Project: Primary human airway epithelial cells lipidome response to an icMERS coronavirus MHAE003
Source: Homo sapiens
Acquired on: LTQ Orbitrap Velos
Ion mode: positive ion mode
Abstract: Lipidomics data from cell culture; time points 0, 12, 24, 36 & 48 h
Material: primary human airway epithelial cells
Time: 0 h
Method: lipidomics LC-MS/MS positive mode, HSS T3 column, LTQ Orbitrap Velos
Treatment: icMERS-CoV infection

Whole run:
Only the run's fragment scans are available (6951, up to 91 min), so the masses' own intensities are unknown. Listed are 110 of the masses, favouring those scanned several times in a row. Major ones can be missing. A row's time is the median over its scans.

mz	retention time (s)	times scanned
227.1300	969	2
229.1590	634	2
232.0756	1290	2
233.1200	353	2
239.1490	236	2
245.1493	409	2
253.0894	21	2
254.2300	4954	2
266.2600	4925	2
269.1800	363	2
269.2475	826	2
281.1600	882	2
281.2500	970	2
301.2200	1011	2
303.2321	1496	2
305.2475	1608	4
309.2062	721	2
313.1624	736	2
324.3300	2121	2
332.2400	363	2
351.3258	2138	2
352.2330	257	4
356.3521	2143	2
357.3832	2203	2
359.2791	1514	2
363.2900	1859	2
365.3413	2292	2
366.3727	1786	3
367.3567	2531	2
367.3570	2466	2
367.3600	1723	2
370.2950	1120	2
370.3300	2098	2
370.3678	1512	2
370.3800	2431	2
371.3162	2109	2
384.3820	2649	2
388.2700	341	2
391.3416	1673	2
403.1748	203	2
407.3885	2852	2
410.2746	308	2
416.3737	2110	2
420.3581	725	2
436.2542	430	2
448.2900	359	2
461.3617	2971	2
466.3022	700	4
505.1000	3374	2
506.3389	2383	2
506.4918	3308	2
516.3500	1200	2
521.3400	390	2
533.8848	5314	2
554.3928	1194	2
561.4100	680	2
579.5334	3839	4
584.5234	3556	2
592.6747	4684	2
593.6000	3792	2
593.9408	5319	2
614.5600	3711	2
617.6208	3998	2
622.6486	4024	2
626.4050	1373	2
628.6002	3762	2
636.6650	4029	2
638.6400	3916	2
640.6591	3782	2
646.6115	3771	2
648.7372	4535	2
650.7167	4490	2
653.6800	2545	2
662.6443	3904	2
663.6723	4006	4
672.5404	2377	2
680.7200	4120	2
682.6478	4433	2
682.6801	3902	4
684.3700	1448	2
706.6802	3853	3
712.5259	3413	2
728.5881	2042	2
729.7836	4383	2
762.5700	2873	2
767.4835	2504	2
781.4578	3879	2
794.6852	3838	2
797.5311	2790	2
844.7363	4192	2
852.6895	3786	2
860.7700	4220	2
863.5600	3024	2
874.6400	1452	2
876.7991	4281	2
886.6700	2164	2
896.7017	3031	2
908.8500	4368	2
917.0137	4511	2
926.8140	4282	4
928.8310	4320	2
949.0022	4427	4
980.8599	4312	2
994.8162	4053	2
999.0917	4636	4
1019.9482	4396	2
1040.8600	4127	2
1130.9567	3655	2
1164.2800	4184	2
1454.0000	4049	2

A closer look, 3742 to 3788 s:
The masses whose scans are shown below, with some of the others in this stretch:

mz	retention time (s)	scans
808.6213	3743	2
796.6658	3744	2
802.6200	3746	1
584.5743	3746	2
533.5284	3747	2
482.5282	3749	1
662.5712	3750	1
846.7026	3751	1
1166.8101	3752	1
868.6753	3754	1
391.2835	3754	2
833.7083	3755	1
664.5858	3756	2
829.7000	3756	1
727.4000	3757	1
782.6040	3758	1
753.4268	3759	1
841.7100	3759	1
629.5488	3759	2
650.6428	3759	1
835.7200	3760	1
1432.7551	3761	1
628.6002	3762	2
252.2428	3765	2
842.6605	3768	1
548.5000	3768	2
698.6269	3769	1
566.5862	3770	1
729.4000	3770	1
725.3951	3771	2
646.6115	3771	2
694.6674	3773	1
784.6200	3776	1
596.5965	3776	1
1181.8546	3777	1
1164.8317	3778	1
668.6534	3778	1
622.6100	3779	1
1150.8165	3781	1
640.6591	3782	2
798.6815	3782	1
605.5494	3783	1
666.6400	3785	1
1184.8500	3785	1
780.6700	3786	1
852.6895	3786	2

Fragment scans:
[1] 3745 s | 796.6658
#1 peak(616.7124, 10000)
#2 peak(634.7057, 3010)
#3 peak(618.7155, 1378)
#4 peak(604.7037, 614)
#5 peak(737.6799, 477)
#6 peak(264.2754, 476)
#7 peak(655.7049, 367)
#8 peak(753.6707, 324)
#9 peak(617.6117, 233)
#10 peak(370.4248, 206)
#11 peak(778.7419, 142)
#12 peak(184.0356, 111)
Ion formula C47H90NO8+; adduct and structure open. A better scan would help confirm this. Some main peaks are unassigned, so the spectrum may be mixed.

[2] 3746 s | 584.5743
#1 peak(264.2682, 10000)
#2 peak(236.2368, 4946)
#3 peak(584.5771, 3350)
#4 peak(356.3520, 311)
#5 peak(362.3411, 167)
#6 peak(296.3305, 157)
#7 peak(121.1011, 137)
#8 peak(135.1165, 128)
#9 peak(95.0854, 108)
Best ion formula, uncertain: C40H74NO+.
Peak assignments: 236.2368 C16H30N+; 264.2682 C18H34N+; 584.5771 C40H74NO+ (precursor)

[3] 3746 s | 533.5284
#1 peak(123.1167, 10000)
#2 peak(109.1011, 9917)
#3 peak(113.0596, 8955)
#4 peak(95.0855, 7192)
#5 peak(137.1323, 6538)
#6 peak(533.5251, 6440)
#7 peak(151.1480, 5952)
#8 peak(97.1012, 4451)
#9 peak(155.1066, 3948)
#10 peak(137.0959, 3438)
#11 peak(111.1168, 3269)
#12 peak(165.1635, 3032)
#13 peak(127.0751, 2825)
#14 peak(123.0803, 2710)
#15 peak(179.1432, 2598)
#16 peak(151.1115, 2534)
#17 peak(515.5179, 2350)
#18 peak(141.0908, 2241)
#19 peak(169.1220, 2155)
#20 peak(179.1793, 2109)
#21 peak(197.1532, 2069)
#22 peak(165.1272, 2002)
Ion C36H69O2+, likely [M+H]+ of C36H68O2; structure open.
Peak assignments: 95.0855 C7H11+; 97.1012 C7H13+; 109.1011 C8H13+; 111.1168 C8H15+; 113.0596 C6H9O2+; 123.0803 C8H11O+; 123.1167 C9H15+; 127.0751 C7H11O2+; 137.0959 C9H13O+; 137.1323 C10H17+; 141.0908 C8H13O2+; 151.1115 C10H15O+; 151.1480 C11H19+; 155.1066 C9H15O2+; 165.1272 C11H17O+; 165.1635 C12H21+; 169.1220 C10H17O2+; 179.1432 C12H19O+; 179.1793 C13H23+; 197.1532 C12H21O2+; 515.5179 C36H67O+ (H2O lost); 533.5251 C36H69O2+ (precursor)

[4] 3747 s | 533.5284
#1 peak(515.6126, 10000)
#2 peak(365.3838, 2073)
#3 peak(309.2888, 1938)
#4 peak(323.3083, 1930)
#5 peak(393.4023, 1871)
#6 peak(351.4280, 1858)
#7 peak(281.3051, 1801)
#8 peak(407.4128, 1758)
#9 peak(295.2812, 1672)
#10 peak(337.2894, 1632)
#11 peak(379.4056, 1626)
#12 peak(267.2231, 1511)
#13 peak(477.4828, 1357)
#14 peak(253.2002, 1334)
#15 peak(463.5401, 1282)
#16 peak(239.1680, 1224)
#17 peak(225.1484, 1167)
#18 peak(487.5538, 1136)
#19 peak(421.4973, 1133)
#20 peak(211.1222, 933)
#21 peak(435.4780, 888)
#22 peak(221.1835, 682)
Best ion formula, uncertain: C36H69O2+. Some main peaks are unassigned, so the spectrum may be mixed.

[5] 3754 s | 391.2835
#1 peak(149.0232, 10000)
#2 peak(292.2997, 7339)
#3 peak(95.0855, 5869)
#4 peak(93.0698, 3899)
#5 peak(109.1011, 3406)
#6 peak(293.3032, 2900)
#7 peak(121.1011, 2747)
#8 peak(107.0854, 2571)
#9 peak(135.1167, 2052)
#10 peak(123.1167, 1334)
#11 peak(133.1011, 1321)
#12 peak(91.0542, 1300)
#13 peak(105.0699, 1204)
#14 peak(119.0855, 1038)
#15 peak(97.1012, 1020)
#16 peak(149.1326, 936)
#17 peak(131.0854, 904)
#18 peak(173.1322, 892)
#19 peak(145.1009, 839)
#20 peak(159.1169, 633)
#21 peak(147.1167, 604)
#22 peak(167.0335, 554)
Ion C24H39O4+, likely [M+H]+ of C24H38O4; structure open.
Peak assignments: 91.0542 C7H7+; 93.0698 C7H9+; 95.0855 C7H11+; 97.1012 C7H13+; 105.0699 C8H9+; 107.0854 C8H11+; 109.1011 C8H13+; 119.0855 C9H11+; 121.1011 C9H13+; 123.1167 C9H15+; 131.0854 C10H11+; 133.1011 C10H13+; 135.1167 C10H15+; 145.1009 C11H13+; 147.1167 C11H15+; 149.0232 C8H5O3+; 149.1326 C11H17+; 159.1169 C12H15+; 167.0335 C8H7O4+; 173.1322 C13H17+

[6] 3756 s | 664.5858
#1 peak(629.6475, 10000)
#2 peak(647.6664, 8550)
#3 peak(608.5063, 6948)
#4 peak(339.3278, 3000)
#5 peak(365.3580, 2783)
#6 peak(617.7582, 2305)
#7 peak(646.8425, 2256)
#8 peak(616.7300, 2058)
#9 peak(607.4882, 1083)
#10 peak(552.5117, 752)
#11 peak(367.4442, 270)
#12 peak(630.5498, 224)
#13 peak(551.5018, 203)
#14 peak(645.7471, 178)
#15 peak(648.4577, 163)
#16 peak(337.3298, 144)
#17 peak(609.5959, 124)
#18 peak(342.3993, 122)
Best ion formula, uncertain: C41H78NO5+. A better scan would help confirm this. Some main peaks are unassigned, so the spectrum may be mixed.

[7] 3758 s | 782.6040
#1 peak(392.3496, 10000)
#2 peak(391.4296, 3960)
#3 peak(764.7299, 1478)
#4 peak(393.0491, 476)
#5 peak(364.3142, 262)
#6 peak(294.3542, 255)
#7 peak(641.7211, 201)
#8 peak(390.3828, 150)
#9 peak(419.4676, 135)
Tentatively the lipid PE 40:2 (C45H86NO8P, [M+H-H2O]+). A better scan would help confirm this.
Peak assignments: 391.4296 C28H55+; 392.3496 C25H46NO2+

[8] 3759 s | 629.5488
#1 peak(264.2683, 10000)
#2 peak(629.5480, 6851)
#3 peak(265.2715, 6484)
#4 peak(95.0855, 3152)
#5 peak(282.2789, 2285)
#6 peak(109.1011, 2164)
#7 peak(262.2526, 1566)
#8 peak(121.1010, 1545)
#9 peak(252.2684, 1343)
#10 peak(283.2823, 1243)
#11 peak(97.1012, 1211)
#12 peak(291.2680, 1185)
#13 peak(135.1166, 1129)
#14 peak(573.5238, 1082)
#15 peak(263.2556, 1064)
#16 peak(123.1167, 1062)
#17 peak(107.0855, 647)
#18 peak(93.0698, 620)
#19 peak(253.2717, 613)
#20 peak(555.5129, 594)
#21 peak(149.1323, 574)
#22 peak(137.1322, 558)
Likely inorganic or metal-containing ion. A better scan would help confirm this.

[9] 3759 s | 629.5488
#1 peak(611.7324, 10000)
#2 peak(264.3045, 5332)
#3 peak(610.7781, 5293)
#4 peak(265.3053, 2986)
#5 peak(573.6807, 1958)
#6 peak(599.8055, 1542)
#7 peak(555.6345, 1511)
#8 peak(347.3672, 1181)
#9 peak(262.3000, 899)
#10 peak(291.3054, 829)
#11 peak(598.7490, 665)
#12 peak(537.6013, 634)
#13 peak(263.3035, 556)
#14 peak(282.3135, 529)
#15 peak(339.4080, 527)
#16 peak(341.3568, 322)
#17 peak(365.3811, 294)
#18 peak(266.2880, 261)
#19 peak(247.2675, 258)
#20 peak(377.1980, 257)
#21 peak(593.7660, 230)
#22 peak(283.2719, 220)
Likely inorganic or metal-containing ion. A better scan would help confirm this.

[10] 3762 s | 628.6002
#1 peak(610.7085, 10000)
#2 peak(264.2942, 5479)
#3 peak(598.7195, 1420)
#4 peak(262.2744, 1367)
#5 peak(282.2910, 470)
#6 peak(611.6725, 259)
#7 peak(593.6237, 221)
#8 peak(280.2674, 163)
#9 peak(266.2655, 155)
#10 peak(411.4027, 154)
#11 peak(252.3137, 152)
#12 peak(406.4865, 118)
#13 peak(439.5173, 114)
Ion formula C42H78NO2+; adduct and structure open. A better scan would help confirm this. Some main peaks are unassigned, so the spectrum may be mixed.

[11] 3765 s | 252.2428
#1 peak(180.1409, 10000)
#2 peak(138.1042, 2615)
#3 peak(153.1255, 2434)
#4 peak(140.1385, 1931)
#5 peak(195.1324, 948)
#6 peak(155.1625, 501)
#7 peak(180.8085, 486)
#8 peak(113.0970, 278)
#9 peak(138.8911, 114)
Best ion formula, uncertain: C15H30N3+. A better scan would help confirm this. Some main peaks are unassigned, so the spectrum may be mixed.

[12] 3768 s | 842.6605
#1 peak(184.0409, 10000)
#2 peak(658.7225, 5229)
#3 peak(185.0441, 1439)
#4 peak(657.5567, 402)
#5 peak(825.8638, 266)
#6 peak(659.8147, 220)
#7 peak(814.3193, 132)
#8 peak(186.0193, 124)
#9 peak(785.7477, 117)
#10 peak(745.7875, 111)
Best ion formula, uncertain: C48H93NO8P+. A better scan would help confirm this.

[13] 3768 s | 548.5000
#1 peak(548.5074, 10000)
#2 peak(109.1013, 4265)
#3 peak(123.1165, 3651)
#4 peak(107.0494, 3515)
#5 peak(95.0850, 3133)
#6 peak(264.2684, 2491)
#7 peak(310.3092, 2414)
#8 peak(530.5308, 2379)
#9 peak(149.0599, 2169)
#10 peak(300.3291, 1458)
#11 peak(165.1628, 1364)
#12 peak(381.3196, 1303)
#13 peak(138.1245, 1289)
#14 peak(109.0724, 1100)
Likely inorganic or metal-containing ion. A better scan would help confirm this.

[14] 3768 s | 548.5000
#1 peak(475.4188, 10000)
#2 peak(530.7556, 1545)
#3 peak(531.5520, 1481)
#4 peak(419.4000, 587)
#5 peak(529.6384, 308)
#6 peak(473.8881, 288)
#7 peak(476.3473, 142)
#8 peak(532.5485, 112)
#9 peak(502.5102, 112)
Best ion formula, uncertain: C35H66NO3+. A better scan would help confirm this.

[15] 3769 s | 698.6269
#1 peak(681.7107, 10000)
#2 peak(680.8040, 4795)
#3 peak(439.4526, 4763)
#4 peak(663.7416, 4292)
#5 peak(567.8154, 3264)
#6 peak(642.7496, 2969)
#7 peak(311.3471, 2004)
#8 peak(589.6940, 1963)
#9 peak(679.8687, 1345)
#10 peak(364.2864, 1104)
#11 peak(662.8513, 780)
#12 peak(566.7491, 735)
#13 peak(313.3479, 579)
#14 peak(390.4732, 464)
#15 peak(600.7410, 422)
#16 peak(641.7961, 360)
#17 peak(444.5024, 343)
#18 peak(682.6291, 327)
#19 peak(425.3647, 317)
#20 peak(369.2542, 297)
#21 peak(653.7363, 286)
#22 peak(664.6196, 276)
Best ion formula, uncertain: C42H84NO6+. Some main peaks are unassigned, so the spectrum may be mixed.

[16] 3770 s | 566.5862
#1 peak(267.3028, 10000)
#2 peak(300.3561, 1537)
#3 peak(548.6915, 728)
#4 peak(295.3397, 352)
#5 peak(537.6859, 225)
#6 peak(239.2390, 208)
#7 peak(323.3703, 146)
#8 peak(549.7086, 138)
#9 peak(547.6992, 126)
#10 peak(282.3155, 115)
Formula candidates: C37H76NO2+ 0.63. Top candidate: [M+H]+ of C37H75NO2.

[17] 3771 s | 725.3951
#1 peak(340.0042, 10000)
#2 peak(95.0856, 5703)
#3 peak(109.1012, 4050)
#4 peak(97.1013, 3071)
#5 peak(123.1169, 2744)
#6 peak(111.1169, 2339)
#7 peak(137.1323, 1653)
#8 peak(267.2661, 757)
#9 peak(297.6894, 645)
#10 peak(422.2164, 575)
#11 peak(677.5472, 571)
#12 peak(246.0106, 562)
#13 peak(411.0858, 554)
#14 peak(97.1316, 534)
Small ions: 137.1323 C10H17+, 123.1169 C9H15+, 111.1169 C8H15+, 109.1012 C8H13+, 97.1013 C7H13+, 95.0856 C7H11+.

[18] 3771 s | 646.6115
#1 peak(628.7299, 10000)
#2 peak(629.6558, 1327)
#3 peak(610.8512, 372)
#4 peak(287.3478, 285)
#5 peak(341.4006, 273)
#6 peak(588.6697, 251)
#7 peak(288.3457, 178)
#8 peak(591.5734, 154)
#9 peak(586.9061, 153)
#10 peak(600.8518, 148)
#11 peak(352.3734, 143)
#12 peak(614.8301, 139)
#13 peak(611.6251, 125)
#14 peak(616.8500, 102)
Best ion formula, uncertain: C42H80NO3+. A better scan would help confirm this. Some main peaks are unassigned, so the spectrum may be mixed.

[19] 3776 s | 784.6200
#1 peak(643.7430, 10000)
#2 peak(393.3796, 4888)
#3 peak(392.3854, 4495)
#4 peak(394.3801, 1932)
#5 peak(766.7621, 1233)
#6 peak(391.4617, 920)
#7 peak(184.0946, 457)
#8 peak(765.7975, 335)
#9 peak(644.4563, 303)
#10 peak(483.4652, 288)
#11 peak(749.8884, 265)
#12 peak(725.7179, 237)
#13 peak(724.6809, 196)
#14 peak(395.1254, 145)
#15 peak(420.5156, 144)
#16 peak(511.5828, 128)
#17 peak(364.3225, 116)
Best ion formula, uncertain: C45H87NO7P+. Some main peaks are unassigned, so the spectrum may be mixed.

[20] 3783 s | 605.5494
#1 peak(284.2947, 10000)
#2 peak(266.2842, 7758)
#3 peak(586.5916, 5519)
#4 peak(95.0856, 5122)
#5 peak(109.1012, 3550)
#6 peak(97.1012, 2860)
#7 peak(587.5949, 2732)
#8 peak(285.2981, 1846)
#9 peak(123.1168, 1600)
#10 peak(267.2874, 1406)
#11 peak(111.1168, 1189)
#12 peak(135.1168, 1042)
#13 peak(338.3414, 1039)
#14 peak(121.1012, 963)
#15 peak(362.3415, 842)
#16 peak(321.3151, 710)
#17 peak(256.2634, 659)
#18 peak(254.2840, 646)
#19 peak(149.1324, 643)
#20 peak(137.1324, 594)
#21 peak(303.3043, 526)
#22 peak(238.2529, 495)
Ion formula C39H73O4+; adduct and structure open. A better scan would help confirm this.

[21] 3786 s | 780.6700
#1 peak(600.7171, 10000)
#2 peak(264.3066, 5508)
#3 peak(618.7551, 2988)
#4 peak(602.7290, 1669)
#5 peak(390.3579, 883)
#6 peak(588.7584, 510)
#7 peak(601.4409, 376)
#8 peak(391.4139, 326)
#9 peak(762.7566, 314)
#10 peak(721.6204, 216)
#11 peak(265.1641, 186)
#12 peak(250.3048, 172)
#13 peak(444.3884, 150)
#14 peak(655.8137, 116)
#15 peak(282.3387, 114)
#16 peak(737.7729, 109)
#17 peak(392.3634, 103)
Ion formula C47H90NO7+; adduct and structure open. A better scan would help confirm this. Some main peaks are unassigned, so the spectrum may be mixed.

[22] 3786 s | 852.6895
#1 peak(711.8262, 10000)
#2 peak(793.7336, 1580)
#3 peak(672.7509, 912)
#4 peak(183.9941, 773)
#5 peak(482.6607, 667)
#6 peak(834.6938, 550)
Best ion formula, uncertain: C50H95NO7P+. A better scan would help confirm this.

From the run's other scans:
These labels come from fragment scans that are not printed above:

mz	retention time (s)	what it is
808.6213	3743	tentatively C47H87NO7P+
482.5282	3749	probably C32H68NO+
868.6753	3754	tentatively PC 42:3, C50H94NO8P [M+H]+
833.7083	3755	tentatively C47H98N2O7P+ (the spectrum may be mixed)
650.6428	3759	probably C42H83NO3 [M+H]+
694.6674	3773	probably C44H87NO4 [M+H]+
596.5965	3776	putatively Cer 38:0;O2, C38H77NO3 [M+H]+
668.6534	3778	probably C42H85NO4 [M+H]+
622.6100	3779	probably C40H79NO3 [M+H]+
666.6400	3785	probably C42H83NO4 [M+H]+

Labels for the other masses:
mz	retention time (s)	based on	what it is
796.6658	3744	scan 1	probably C47H90NO8+ (the spectrum may be mixed)
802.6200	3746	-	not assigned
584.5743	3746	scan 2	tentatively C40H74NO+
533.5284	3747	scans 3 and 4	probably C36H68O2 [M+H]+
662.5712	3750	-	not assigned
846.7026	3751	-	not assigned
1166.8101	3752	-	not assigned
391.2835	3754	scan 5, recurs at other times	probably C24H38O4 [M+H]+ (perhaps background, or a peak's tail)
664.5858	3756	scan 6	tentatively C41H78NO5+ (the spectrum may be mixed)
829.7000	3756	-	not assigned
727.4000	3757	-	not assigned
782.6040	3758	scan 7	tentatively PE 40:2, C45H86NO8P [M+H-H2O]+
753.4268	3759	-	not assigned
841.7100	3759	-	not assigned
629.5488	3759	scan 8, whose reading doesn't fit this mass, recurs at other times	not assigned (perhaps background, or a peak's tail)
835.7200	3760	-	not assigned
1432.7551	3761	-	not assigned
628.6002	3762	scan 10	probably C42H78NO2+ (the spectrum may be mixed)
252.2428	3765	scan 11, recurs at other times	tentatively C15H30N3+ (the spectrum may be mixed) (perhaps background, or a peak's tail)
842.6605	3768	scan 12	tentatively C48H93NO8P+
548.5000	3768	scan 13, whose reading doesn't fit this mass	not assigned
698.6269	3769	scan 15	tentatively C42H84NO6+ (the spectrum may be mixed)
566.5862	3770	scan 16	not assigned
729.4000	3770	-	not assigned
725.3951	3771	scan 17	not assigned
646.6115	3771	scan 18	tentatively C42H80NO3+ (the spectrum may be mixed)
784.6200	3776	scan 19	tentatively C45H87NO7P+ (the spectrum may be mixed)
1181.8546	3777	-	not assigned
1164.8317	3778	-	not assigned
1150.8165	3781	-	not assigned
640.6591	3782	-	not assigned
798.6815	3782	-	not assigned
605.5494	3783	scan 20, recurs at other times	probably C39H73O4+ (perhaps background, or a peak's tail)
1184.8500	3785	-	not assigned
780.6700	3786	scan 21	probably C47H90NO7+ (the spectrum may be mixed)
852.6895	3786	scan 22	tentatively C50H95NO7P+